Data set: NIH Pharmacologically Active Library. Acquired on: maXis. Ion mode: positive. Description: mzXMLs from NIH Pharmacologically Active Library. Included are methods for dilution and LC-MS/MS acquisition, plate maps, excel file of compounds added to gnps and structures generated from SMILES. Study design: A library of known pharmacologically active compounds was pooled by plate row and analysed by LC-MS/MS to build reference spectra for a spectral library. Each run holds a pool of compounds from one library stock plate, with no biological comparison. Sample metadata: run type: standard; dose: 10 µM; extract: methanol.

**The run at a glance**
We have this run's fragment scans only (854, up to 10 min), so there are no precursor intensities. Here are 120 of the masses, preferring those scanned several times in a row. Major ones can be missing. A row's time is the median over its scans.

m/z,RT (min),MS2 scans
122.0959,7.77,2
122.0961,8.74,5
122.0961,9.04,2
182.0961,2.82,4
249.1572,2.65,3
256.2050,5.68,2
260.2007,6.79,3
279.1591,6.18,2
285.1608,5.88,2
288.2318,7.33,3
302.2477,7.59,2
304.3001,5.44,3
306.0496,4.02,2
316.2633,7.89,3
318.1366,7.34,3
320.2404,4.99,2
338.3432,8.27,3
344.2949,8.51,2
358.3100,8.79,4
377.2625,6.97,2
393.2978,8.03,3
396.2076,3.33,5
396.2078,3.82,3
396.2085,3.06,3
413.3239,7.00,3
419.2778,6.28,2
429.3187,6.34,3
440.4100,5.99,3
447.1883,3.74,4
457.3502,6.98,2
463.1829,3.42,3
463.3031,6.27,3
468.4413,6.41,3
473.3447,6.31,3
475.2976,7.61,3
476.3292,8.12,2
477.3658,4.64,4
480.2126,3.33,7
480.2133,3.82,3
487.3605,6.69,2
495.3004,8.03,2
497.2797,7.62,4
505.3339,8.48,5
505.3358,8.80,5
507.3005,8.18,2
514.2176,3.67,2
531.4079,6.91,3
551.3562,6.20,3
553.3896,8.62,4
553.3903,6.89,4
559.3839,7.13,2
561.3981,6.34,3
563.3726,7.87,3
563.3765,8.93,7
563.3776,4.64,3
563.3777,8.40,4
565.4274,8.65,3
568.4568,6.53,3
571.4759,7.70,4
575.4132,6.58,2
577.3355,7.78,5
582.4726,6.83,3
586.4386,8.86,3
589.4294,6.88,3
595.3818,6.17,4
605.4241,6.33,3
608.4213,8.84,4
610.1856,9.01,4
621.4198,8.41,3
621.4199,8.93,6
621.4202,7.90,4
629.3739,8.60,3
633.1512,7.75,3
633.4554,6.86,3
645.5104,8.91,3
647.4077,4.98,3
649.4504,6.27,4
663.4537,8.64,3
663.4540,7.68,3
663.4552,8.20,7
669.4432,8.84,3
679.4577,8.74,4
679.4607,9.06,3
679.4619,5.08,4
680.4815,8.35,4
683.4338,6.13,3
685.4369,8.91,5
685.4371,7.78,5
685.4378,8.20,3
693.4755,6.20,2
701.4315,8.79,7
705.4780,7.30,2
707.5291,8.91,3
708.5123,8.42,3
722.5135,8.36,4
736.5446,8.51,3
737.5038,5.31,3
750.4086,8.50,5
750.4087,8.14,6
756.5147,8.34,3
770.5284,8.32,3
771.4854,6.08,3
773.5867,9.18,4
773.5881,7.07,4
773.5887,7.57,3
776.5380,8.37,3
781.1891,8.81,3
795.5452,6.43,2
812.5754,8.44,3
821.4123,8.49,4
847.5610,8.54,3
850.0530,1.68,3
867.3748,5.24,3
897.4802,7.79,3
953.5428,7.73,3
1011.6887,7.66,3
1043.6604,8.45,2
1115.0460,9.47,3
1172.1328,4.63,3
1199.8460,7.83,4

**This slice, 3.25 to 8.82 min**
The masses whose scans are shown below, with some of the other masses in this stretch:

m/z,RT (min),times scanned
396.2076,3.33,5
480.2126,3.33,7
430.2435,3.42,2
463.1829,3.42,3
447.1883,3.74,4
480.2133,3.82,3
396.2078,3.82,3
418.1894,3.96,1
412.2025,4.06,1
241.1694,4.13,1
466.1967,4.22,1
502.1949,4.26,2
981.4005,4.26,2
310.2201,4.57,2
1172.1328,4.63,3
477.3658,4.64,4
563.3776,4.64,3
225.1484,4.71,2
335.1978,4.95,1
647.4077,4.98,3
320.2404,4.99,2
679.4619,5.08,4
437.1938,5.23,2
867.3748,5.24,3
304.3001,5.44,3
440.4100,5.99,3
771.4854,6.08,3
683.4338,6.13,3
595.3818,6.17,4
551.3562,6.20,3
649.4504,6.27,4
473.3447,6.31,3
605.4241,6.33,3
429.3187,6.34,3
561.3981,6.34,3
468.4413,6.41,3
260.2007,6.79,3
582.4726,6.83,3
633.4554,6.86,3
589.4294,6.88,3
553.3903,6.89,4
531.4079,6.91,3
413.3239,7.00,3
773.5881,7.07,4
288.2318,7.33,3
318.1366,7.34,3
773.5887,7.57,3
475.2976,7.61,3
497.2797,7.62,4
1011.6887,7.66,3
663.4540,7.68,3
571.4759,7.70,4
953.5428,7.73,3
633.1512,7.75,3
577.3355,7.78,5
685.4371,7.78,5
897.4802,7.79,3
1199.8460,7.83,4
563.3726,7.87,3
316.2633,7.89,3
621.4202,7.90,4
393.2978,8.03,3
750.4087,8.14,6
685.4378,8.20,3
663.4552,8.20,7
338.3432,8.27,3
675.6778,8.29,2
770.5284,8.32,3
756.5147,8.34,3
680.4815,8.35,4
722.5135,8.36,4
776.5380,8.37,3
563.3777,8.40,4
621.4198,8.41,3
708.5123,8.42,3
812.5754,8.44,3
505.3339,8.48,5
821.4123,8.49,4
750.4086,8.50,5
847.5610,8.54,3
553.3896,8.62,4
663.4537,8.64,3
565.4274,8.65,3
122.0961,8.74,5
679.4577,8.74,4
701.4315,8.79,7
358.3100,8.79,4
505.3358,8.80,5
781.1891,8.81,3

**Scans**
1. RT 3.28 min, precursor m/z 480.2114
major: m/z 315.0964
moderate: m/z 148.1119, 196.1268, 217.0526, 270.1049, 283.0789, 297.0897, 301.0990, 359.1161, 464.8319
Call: Tentatively Nicardipine, COC(=O)C1=C(C)NC(C)=C(C(=O)OCCN(C)Cc2ccccc2)C1c1cccc([N+](=O)[O-])c1 (C26H29N3O6, [M+H]+). Confidence 0.57.
Peak formulas, by exact mass: 315.0964 C16H15N2O5+ | 196.1268 C6H18N3O4+ | 148.1119 C10H14N+
Possible structures for C26H29N3O6 [M+H]+ (probability): Nicardipine, COC(=O)C1=C(C)NC(C)=C(C(=O)OCCN(C)Cc2ccccc2)C1c1cccc([N+](=O)[O-])c1 (0.64) | COC(=O)C1C(C)=NC(C)=C(C(=O)OCCN(C)Cc2ccccc2)C1c1cccc([N+](=O)[O-])c1 (0.04) | CNC(C)C(OC(=O)C1=C(C)NC(C)=C(C(=O)OC)C1c1cccc([N+](=O)[O-])c1)c1ccccc1 (0.04) | other (0.28)

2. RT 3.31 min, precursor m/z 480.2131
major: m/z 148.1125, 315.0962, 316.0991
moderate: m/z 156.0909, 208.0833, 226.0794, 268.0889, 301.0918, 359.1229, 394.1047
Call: [M+H]+ of C26H29N3O6, probably Nicardipine, COC(=O)C1=C(C)NC(C)=C(C(=O)OCCN(C)Cc2ccccc2)C1c1cccc([N+](=O)[O-])c1. Confidence 0.78.
Peak formulas, by exact mass: 394.1047 C20H16N3O6+ loss of C6H14 | 315.0962 C16H15N2O5+ | 226.0794 C9H12N3O4+ | 148.1125 C10H14N+ from *CCN(C)Cc1ccccc1
Possible structures for C26H29N3O6 [M+H]+ (probability): Nicardipine, COC(=O)C1=C(C)NC(C)=C(C(=O)OCCN(C)Cc2ccccc2)C1c1cccc([N+](=O)[O-])c1 (0.78) | other (0.22)

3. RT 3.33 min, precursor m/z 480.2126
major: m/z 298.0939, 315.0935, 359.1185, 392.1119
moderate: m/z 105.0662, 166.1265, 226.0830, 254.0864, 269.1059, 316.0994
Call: Tentatively Nicardipine, COC(=O)C1=C(C)NC(C)=C(C(=O)OCCN(C)Cc2ccccc2)C1c1cccc([N+](=O)[O-])c1 (C26H29N3O6, [M+H]+). Confidence 0.57.
Peak formulas, by exact mass: 392.1119 C22H18NO6+ loss of C4H12N2 | 359.1185 C18H19N2O6+ | 315.0935 C16H15N2O5+ | 269.1059 C19H13N2+ | 105.0662 C3H9N2O2+
Possible structures for C26H29N3O6 [M+H]+ (probability): Nicardipine, COC(=O)C1=C(C)NC(C)=C(C(=O)OCCN(C)Cc2ccccc2)C1c1cccc([N+](=O)[O-])c1 (0.64) | COC(=O)C1C(C)=NC(C)=C(C(=O)OCCN(C)Cc2ccccc2)C1c1cccc([N+](=O)[O-])c1 (0.05) | COC(=O)C1C(C)=NC(C)=C(C(=O)OCCNCCc2ccccc2)C1c1cccc([N+](=O)[O-])c1 (0.05) | other (0.26)

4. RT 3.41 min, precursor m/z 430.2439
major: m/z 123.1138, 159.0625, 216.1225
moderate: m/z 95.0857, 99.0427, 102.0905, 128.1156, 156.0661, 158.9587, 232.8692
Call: Composition C21H36NO8+; not identified further. This scan alone may not settle the call. Some main peaks are unassigned, so the spectrum may be mixed.

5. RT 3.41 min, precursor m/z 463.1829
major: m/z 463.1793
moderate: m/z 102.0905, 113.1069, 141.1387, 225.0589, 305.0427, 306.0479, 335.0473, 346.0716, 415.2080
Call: Ion formula probably C26H27N2O6+. Another ion of the same compound would help confirm this. Confidence 0.59.
Peak formulas, by exact mass: 346.0716 C20H12NO5+ | 141.1387 C8H17N2+ | 113.1069 C6H13N2+ | 102.0905 C5H12NO+

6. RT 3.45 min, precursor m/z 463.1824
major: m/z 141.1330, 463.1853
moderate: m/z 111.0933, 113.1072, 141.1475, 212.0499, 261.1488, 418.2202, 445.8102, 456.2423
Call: Ion formula probably C26H27N2O6+. Another ion of the same compound would help confirm this. Confidence 0.57.
Peak formulas, by exact mass: 463.1853 C26H27N2O6+ (precursor) | 261.1488 C16H21O3+ | 113.1072 C6H13N2+

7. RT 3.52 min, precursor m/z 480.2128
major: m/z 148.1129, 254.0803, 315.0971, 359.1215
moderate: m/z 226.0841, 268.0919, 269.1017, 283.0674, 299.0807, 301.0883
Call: Nicardipine, COC(=O)C1=C(C)NC(C)=C(C(=O)OCCN(C)Cc2ccccc2)C1c1cccc([N+](=O)[O-])c1; C26H29N3O6, [M+H]+. No standard was run. Confidence 1.00.
Peak formulas, by exact mass: 359.1215 C18H19N2O6+ | 283.0674 C15H11N2O4+ | 269.1017 C13H17O6+ | 268.0919 C11H14N3O5+ | 254.0803 C15H12NO3+ | 148.1129 C10H14N+ from *CCN(C)Cc1ccccc1
Possible structures for C26H29N3O6 [M+H]+ (probability): Nicardipine, COC(=O)C1=C(C)NC(C)=C(C(=O)OCCN(C)Cc2ccccc2)C1c1cccc([N+](=O)[O-])c1 (1.00) | other (0.00)

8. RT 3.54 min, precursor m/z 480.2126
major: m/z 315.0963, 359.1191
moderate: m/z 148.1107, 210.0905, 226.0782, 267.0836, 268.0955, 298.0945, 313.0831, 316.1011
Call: Nicardipine, COC(=O)C1=C(C)NC(C)=C(C(=O)OCCN(C)Cc2ccccc2)C1c1cccc([N+](=O)[O-])c1; C26H29N3O6, [M+H]+. No standard was run. Confidence 0.99.
Peak formulas, by exact mass: 359.1191 C18H19N2O6+ | 315.0963 C16H15N2O5+ | 313.0831 C16H13N2O5+ | 268.0955 C16H14NO3+ | 267.0836 C13H15O6+ | 210.0905 C14H12NO+ | 148.1107 C10H14N+ from *CCN(C)Cc1ccccc1
Possible structures for C26H29N3O6 [M+H]+ (probability): Nicardipine, COC(=O)C1=C(C)NC(C)=C(C(=O)OCCN(C)Cc2ccccc2)C1c1cccc([N+](=O)[O-])c1 (0.99) | other (0.01)

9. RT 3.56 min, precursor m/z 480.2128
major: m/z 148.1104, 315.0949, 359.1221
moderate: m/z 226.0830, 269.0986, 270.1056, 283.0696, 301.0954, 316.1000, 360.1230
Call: Nicardipine, COC(=O)C1=C(C)NC(C)=C(C(=O)OCCN(C)Cc2ccccc2)C1c1cccc([N+](=O)[O-])c1; C26H29N3O6, [M+H]+. No standard was run. Confidence 0.99.
Peak formulas, by exact mass: 359.1221 C18H19N2O6+ | 315.0949 C16H15N2O5+ | 301.0954 C19H13N2O2+ | 283.0696 C15H11N2O4+ | 270.1056 C11H16N3O5+ | 269.0986 C13H17O6+ | 148.1104 C10H14N+ from *CCN(C)Cc1ccccc1
Possible structures for C26H29N3O6 [M+H]+ (probability): Nicardipine, COC(=O)C1=C(C)NC(C)=C(C(=O)OCCN(C)Cc2ccccc2)C1c1cccc([N+](=O)[O-])c1 (0.99) | other (0.01)

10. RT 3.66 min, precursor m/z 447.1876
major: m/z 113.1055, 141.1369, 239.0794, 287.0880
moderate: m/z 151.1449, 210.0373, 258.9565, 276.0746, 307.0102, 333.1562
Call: Tentatively Thioproperazine, CN1CCN(CCCN2c3ccccc3Sc3ccc(S(=O)(=O)N(C)C)cc32)CC1 (C22H30N4O2S2, [M+H]+). Confidence 0.61.
Peak formulas, by exact mass: 239.0794 C14H11N2O2+ | 141.1369 C8H17N2+ | 113.1055 C6H13N2+
Possible structures for C22H30N4O2S2 [M+H]+ (probability): Thioproperazine, CN1CCN(CCCN2c3ccccc3Sc3ccc(S(=O)(=O)N(C)C)cc32)CC1 (0.61) | other (0.39)

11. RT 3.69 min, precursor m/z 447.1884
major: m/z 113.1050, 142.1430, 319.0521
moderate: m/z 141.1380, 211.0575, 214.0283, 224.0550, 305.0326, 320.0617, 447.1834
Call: Composition C22H31N4O2S2+; not identified further. Confidence 1.00.
Peak formulas, by exact mass: 447.1834 C22H31N4O2S2+ (precursor) | 224.0550 C11H14NS2+ | 141.1380 C8H17N2+

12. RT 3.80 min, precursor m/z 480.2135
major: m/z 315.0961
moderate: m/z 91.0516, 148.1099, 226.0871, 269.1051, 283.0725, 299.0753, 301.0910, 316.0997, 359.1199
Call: Nicardipine, COC(=O)C1=C(C)NC(C)=C(C(=O)OCCN(C)Cc2ccccc2)C1c1cccc([N+](=O)[O-])c1; C26H29N3O6, [M+H]+. No standard was run. Confidence 0.94.
Peak formulas, by exact mass: 359.1199 C18H19N2O6+ | 315.0961 C16H15N2O5+ | 283.0725 C15H11N2O4+ | 269.1051 C19H13N2+ | 226.0871 C14H12NO2+ | 148.1099 C10H14N+ from *CCN(C)Cc1ccccc1 | 91.0516 C2H7N2O2+
Possible structures for C26H29N3O6 [M+H]+ (probability): Nicardipine, COC(=O)C1=C(C)NC(C)=C(C(=O)OCCN(C)Cc2ccccc2)C1c1cccc([N+](=O)[O-])c1 (0.94) | other (0.06)

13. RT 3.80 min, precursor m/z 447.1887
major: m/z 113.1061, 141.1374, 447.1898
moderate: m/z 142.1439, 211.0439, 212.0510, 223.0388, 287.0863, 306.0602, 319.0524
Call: Thioproperazine, CN1CCN(CCCN2c3ccccc3Sc3ccc(S(=O)(=O)N(C)C)cc32)CC1; C22H30N4O2S2, [M+H]+. No standard was run. Confidence 1.00. Class: Benzothiazines.
Peak formulas, by exact mass: 447.1898 C22H31N4O2S2+ (precursor) | 319.0524 C15H15N2O2S2+ from *CN1c2ccccc2Sc2ccc(S(=O)(=O)N(C)C)cc21 | 306.0602 C15H16NO2S2+ | 141.1374 C8H17N2+ from *CCCN1CCN(C)CC1 | 113.1061 C6H13N2+ from *CN1CCN(C)CC1
Possible structures for C22H30N4O2S2 [M+H]+ (probability): Thioproperazine, CN1CCN(CCCN2c3ccccc3Sc3ccc(S(=O)(=O)N(C)C)cc32)CC1 (1.00) | other (0.00)

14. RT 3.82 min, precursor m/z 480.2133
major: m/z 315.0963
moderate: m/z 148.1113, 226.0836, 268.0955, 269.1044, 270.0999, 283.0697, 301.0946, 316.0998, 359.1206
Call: Nicardipine, COC(=O)C1=C(C)NC(C)=C(C(=O)OCCN(C)Cc2ccccc2)C1c1cccc([N+](=O)[O-])c1; C26H29N3O6, [M+H]+. No standard was run. Confidence 0.96.
Peak formulas, by exact mass: 359.1206 C18H19N2O6+ | 315.0963 C16H15N2O5+ | 301.0946 C19H13N2O2+ | 283.0697 C15H11N2O4+ | 270.0999 C18H12N3+ | 268.0955 C16H14NO3+ | 148.1113 C10H14N+ from *CCN(C)Cc1ccccc1
Possible structures for C26H29N3O6 [M+H]+ (probability): Nicardipine, COC(=O)C1=C(C)NC(C)=C(C(=O)OCCN(C)Cc2ccccc2)C1c1cccc([N+](=O)[O-])c1 (0.96) | other (0.04)

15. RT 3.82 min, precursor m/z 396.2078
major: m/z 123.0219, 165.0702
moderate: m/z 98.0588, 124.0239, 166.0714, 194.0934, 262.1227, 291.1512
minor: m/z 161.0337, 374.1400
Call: Spiperone, O=C(CCCN1CCC2(CC1)C(=O)NCN2c1ccccc1)c1ccc(F)cc1; C23H26FN3O2, [M+H]+. No standard was run. Confidence 1.00.
Peak formulas, by exact mass: 194.0934 C9H12N3O2+ | 161.0337 C8H5N2O2+ | 98.0588 C5H8NO+
Possible structures for C23H26FN3O2 [M+H]+ (probability): Spiperone, O=C(CCCN1CCC2(CC1)C(=O)NCN2c1ccccc1)c1ccc(F)cc1 (1.00) | other (0.00)

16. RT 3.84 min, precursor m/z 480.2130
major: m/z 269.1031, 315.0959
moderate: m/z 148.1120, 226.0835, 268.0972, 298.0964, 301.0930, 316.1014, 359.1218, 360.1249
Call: Nicardipine, COC(=O)C1=C(C)NC(C)=C(C(=O)OCCN(C)Cc2ccccc2)C1c1cccc([N+](=O)[O-])c1; C26H29N3O6, [M+H]+. No standard was run. Confidence 0.96.
Peak formulas, by exact mass: 359.1218 C18H19N2O6+ | 315.0959 C16H15N2O5+ | 269.1031 C13H17O6+ | 268.0972 C16H14NO3+ | 148.1120 C10H14N+ from *CCN(C)Cc1ccccc1
Possible structures for C26H29N3O6 [M+H]+ (probability): Nicardipine, COC(=O)C1=C(C)NC(C)=C(C(=O)OCCN(C)Cc2ccccc2)C1c1cccc([N+](=O)[O-])c1 (0.96) | other (0.04)

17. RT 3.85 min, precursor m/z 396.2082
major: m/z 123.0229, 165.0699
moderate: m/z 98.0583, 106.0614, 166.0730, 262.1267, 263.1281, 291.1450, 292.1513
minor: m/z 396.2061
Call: Spiperone, O=C(CCCN1CCC2(CC1)C(=O)NCN2c1ccccc1)c1ccc(F)cc1; C23H26FN3O2, [M+H]+. No standard was run. Confidence 1.00.
Peak formulas, by exact mass: 396.2061 C23H27FN3O2+ (precursor) | 292.1513 C20H19FN+ | 291.1450 C19H19N2O+ | 98.0583 C5H8NO+
Possible structures for C23H26FN3O2 [M+H]+ (probability): Spiperone, O=C(CCCN1CCC2(CC1)C(=O)NCN2c1ccccc1)c1ccc(F)cc1 (1.00) | other (0.00)

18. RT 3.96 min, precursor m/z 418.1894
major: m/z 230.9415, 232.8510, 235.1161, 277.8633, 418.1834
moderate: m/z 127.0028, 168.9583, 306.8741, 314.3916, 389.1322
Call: Composition C23H26FN3NaO2+; not identified further. Another ion of the same compound would help confirm this. Some main peaks are unassigned, so the spectrum may be mixed.

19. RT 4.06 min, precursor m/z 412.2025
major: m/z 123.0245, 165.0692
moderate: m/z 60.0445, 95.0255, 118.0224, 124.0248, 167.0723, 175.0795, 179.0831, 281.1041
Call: Ion C23H27FN3O3+, likely [M+H]+ of C23H26FN3O3; structure open. Confidence 0.83.
Peak formulas, by exact mass: 123.0245 C7H4FO+ | 60.0445 C2H6NO+
Possible structures for C23H26FN3O3 [M+H]+ (probability): O=C(CCCN1CCC(n2c(=O)n(CO)c3ccccc32)CC1)c1ccc(F)cc1 (0.37) | Cn1c(=O)n(C2CC[N+]([O-])(CCCC(=O)c3ccc(F)cc3)CC2)c2ccccc21 (in silico) (0.07) | other (0.56)

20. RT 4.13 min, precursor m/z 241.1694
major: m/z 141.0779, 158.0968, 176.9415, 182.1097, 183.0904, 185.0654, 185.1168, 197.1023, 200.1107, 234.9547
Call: Ion formula probably C16H21N2+. Some main peaks are unassigned, so the spectrum may be mixed.

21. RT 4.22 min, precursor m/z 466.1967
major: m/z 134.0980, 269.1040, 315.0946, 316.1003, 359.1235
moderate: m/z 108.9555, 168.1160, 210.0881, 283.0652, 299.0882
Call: Ion C25H28N3O6+, likely [M+H]+ of C25H27N3O6; structure open. Confidence 0.75.
Peak formulas, by exact mass: 315.0946 C16H15N2O5+ | 299.0882 C17H15O5+

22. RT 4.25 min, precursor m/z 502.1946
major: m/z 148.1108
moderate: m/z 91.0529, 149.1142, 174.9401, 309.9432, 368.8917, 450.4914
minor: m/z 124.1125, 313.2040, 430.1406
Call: Tentatively Nicardipine, COC(=O)C1=C(C)NC(C)=C(C(=O)OCCN(C)Cc2ccccc2)C1c1cccc([N+](=O)[O-])c1 (C26H29N3O6, [M+Na]+). Confidence 0.61.
Peak formulas, by exact mass: 124.1125 C8H14N+
Possible structures for C26H29N3O6 [M+Na]+ (probability): Nicardipine, COC(=O)C1=C(C)NC(C)=C(C(=O)OCCN(C)Cc2ccccc2)C1c1cccc([N+](=O)[O-])c1 (0.61) | other (0.39)

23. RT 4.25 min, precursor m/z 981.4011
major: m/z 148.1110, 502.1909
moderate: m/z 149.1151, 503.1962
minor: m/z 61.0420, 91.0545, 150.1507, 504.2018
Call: Comes out with scan 22, and the two masses fit one molecule, C26H29N3O6, as [M+Na]+ there and [2M+Na]+ here. [2M+Na]+ of C26H29N3O6; probably Nicardipine, COC(=O)C1=C(C)NC(C)=C(C(=O)OCCN(C)Cc2ccccc2)C1c1cccc([N+](=O)[O-])c1 or a near isomer. Another ion of the same compound would help confirm this. Confidence 0.79.
Peak formulas, by exact mass: 91.0545 C7H7+

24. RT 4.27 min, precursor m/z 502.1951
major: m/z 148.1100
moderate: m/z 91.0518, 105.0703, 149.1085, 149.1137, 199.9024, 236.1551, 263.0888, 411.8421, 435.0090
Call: Elutes with scan 23, and together they fit one molecule, C26H29N3O6, as [2M+Na]+ there and [M+Na]+ here. [M+Na]+ of C26H29N3O6, probably Nicardipine, COC(=O)C1=C(C)NC(C)=C(C(=O)OCCN(C)Cc2ccccc2)C1c1cccc([N+](=O)[O-])c1. Confidence 0.84.
Peak formulas, by exact mass: 149.1085 C9H13N2+ | 105.0703 C8H9+
Possible structures for C26H29N3O6 [M+Na]+ (probability): Nicardipine, COC(=O)C1=C(C)NC(C)=C(C(=O)OCCN(C)Cc2ccccc2)C1c1cccc([N+](=O)[O-])c1 (0.84) | other (0.16)

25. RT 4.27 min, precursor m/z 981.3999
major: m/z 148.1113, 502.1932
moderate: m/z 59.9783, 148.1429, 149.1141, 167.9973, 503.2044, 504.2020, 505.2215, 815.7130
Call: Elutes with scan 22, and together they fit one molecule, C26H29N3O6, as [M+Na]+ there and [2M+Na]+ here. [2M+Na]+ of C26H29N3O6, probably Nicardipine, COC(=O)C1=C(C)NC(C)=C(C(=O)OCCN(C)Cc2ccccc2)C1c1cccc([N+](=O)[O-])c1. Another ion of the same compound would help confirm this. Confidence 0.86.
Peak formulas, by exact mass: 148.1429 C6H18N3O+ | 148.1113 C10H14N+ from *CCN(C)Cc1ccccc1

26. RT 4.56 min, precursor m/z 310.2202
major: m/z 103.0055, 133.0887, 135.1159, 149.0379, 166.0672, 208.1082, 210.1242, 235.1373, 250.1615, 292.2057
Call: Composition C18H32NOS+; not identified further. This scan alone may not settle the call. Some main peaks are unassigned, so the spectrum may be mixed.

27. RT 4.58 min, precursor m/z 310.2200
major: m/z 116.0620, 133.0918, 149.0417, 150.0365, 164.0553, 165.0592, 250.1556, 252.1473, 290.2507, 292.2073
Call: Ion C18H32NOS+, likely [M+H]+ of C18H31NOS; structure open.

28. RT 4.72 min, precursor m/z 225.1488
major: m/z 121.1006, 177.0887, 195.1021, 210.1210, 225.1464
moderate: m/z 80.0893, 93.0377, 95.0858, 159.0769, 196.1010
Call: Ion formula probably C13H21O3+. Confidence 0.60.
Peak formulas, by exact mass: 225.1464 C13H21O3+ (precursor) | 195.1021 C11H15O3+ loss of C2H6 | 177.0887 C11H13O2+ | 121.1006 C9H13+ | 95.0858 C7H11+

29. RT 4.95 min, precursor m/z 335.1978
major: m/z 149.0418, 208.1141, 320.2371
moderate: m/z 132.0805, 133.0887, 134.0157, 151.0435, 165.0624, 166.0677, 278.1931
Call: Ion formula probably C21H28NaO2+. Another ion of the same compound would help confirm this. Some main peaks are unassigned, so the spectrum may be mixed.

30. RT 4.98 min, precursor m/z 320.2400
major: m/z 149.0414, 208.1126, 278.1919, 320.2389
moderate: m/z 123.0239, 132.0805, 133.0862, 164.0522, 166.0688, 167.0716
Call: Composition C20H34NS+; not identified further. Confidence 1.00.
Peak formulas, by exact mass: 320.2389 C20H34NS+ (precursor) | 278.1919 C17H28NS+ loss of C3H6 | 208.1126 C12H18NS+ | 166.0688 C9H12NS+ | 164.0522 C9H10NS+ | 149.0414 C9H9S+ | 132.0805 C9H10N+

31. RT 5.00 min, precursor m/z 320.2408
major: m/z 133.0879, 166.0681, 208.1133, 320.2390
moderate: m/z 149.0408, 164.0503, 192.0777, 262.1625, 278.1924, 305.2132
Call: Composition C20H34NS+; not identified further. Confidence 1.00. Class: Benzene and substituted derivatives.
Peak formulas, by exact mass: 320.2390 C20H34NS+ (precursor) | 278.1924 C17H28NS+ loss of C3H6 | 262.1625 C16H24NS+ loss of C4H10 | 208.1133 C12H18NS+ | 166.0681 C9H12NS+ | 149.0408 C9H9S+

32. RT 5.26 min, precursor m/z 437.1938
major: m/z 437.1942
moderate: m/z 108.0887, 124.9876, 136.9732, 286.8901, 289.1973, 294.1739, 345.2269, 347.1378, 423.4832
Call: Ion formula probably C24H30NaO6+. Another ion of the same compound would help confirm this. Some main peaks are unassigned, so the spectrum may be mixed.

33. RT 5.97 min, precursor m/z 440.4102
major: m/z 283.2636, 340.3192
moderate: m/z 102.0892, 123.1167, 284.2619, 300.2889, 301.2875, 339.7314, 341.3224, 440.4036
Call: Ion C27H54NO3+, likely [M+H]+ of C27H53NO3; structure open. Confidence 0.91.
Peak formulas, by exact mass: 440.4036 C27H54NO3+ (precursor) | 340.3192 C21H42NO2+ | 300.2889 C18H38NO2+ | 283.2636 C18H35O2+ | 123.1167 C9H15+ | 102.0892 C5H12NO+
Possible structures for C27H53NO3 [M+H]+ (probability): CCCCCCCCCCCCCCCC(=O)OCCN1C(C)(C)CC(O)CC1(C)C (in silico) (0.21) | other (0.79)

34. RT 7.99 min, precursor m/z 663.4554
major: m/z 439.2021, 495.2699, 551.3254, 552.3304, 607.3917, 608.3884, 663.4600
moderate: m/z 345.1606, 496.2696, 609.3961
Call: Composition C42H64O4P+; not identified further. Confidence 0.99.
Peak formulas, by exact mass: 607.3917 C38H56O4P+ loss of C4H8 | 551.3254 C34H48O4P+ | 495.2699 C30H40O4P+ | 439.2021 C26H32O4P+
Possible structures for C42H63O4P [M+H]+ (probability): Tris(2,4-di-tert-butylphenyl)phosphate, CC(C)(C)c1ccc(OP(=O)(Oc2ccc(C(C)(C)C)cc2C(C)(C)C)Oc2ccc(C(C)(C)C)cc2C(C)(C)C)c(C(C)(C)C)c1 (0.41) | tris(2,6-ditert-butylphenyl) phosphate, CC(C)(C)c1cccc(C(C)(C)C)c1OP(=O)(Oc1c(C(C)(C)C)cccc1C(C)(C)C)Oc1c(C(C)(C)C)cccc1C(C)(C)C (0.05) | tris(2,5-ditert-butylphenyl) phosphate, CC(C)(C)c1ccc(C(C)(C)C)c(OP(=O)(Oc2cc(C(C)(C)C)ccc2C(C)(C)C)Oc2cc(C(C)(C)C)ccc2C(C)(C)C)c1 (0.03) | other (0.51)

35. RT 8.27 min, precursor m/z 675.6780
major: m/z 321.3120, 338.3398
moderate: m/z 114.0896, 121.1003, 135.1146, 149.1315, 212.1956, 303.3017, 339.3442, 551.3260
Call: Composition C44H87N2O2+; not identified further. Confidence 0.97.
Peak formulas, by exact mass: 338.3398 C22H44NO+ | 321.3120 C22H41O+ | 149.1315 C11H17+ | 135.1146 C10H15+ | 121.1003 C9H13+ | 114.0896 C6H12NO+

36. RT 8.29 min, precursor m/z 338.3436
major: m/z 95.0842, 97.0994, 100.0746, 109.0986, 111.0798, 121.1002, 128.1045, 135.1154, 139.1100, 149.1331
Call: Composition C22H44NO+; not identified further. Confidence 1.00. Class: Fatty Acyls. Possibly formed in the source.
Peak formulas, by exact mass: 149.1331 C11H17+ | 139.1100 C9H15O+ | 135.1154 C10H15+ | 121.1002 C9H13+ | 111.0798 C7H11O+ | 100.0746 C5H10NO+ | 97.0994 C7H13+ | 95.0842 C7H11+

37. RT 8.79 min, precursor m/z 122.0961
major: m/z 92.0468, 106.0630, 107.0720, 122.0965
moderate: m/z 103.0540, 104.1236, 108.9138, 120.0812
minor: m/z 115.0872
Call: Ion C8H12N+, likely [M+H]+ of C8H11N; structure open. Confidence 0.91.
Peak formulas, by exact mass: 122.0965 C8H12N+ (precursor) | 106.0630 C7H8N+ loss of CH4

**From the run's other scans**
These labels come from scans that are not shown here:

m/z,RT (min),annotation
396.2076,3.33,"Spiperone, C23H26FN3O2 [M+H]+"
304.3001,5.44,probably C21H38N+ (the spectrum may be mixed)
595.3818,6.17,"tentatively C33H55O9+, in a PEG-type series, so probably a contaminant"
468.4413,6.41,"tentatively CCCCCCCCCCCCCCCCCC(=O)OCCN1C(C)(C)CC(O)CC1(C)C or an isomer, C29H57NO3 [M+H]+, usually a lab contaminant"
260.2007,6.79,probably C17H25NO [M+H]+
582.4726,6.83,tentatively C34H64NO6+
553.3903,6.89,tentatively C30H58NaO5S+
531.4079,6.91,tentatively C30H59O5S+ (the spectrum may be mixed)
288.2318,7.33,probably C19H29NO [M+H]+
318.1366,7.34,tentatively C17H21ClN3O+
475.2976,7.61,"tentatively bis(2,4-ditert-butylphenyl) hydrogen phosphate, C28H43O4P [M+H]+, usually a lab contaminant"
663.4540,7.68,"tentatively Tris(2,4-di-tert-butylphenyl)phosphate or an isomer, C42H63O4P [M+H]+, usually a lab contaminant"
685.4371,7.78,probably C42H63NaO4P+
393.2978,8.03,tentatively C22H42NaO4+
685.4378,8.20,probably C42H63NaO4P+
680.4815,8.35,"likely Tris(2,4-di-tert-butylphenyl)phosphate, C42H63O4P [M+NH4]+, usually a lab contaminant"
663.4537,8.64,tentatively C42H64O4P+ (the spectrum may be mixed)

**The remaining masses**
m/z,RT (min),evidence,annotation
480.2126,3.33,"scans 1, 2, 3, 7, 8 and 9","likely Nicardipine, C26H29N3O6 [M+H]+"
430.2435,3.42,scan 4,probably C21H36NO8+ (the spectrum may be mixed)
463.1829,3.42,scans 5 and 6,tentatively C26H27N2O6+
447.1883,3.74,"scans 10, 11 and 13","Thioproperazine, C22H30N4O2S2 [M+H]+"
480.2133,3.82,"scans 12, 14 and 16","Nicardipine, C26H29N3O6 [M+H]+"
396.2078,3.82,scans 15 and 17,"Spiperone, C23H26FN3O2 [M+H]+"
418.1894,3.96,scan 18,probably C23H26FN3NaO2+ (the spectrum may be mixed)
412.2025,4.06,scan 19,probably C23H26FN3O3 [M+H]+
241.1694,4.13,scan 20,tentatively C16H21N2+ (the spectrum may be mixed)
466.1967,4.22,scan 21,probably C25H27N3O6 [M+H]+
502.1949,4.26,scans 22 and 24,"likely Nicardipine, C26H29N3O6 [M+Na]+"
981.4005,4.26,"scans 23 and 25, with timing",probably [2M+Na]+ of the molecule that gives 502.1949 (likely Nicardipine)
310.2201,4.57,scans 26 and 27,probably C18H31NOS [M+H]+
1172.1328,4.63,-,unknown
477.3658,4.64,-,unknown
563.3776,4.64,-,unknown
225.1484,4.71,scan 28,tentatively C13H21O3+
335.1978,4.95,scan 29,tentatively C21H28NaO2+ (the spectrum may be mixed)
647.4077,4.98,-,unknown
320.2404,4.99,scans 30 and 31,C20H34NS+
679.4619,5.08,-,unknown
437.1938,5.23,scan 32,tentatively C24H30NaO6+ (the spectrum may be mixed)
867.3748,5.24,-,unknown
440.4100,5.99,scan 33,probably C27H53NO3 [M+H]+
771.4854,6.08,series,"likely an ethoxylated polymer, one of a series with steps of C2H4O"
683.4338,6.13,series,"likely an ethoxylated polymer, one of a series with steps of C2H4O"
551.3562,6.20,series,"likely an ethoxylated polymer, one of a series with steps of C2H4O"
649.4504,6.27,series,"likely an ethoxylated polymer, one of a series with steps of C2H4O"
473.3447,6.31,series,"likely an ethoxylated polymer, one of a series with steps of C2H4O"
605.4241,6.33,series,"likely an ethoxylated polymer, one of a series with steps of C2H4O"
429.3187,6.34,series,"likely an ethoxylated polymer, one of a series with steps of C2H4O"
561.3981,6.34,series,"likely an ethoxylated polymer, one of a series with steps of C2H4O"
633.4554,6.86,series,"likely an ethoxylated polymer, one of a series with steps of C2H4O"
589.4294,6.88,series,"likely an ethoxylated polymer, one of a series with steps of C2H4O"
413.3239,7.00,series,"likely an ethoxylated polymer, one of a series with steps of C2H4O"
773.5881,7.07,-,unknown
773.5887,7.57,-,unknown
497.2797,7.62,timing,"probably [M+Na]+ of the molecule that gives 475.2976 (C28H43O4P), usually a lab contaminant"
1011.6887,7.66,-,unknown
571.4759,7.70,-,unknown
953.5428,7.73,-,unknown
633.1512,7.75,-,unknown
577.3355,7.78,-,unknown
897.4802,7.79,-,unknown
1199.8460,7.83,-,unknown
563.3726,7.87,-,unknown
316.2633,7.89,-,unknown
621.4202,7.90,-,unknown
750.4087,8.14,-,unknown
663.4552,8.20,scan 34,C42H64O4P+
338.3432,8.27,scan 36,C22H44NO+
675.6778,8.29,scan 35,C44H87N2O2+
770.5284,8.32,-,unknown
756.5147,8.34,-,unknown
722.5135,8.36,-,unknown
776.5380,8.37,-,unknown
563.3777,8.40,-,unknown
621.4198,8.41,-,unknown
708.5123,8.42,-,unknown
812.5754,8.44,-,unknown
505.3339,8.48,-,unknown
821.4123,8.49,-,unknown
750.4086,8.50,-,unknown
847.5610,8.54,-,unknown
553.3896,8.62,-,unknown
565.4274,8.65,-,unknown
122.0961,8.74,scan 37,probably C8H11N [M+H]+
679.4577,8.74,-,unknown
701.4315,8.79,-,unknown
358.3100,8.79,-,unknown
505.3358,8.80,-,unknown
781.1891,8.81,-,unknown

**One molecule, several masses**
- At 4.26 min, 2 masses probably come from one molecule, likely Nicardipine (C26H29N3O6): 502.1949 [M+Na]+ and 981.4005 [2M+Na]+.
- At 7.61 min, 2 masses probably come from one molecule, tentatively bis(2,4-ditert-butylphenyl) hydrogen phosphate (C28H43O4P), usually a lab contaminant: 475.2976 [M+H]+ and 497.2797 [M+Na]+.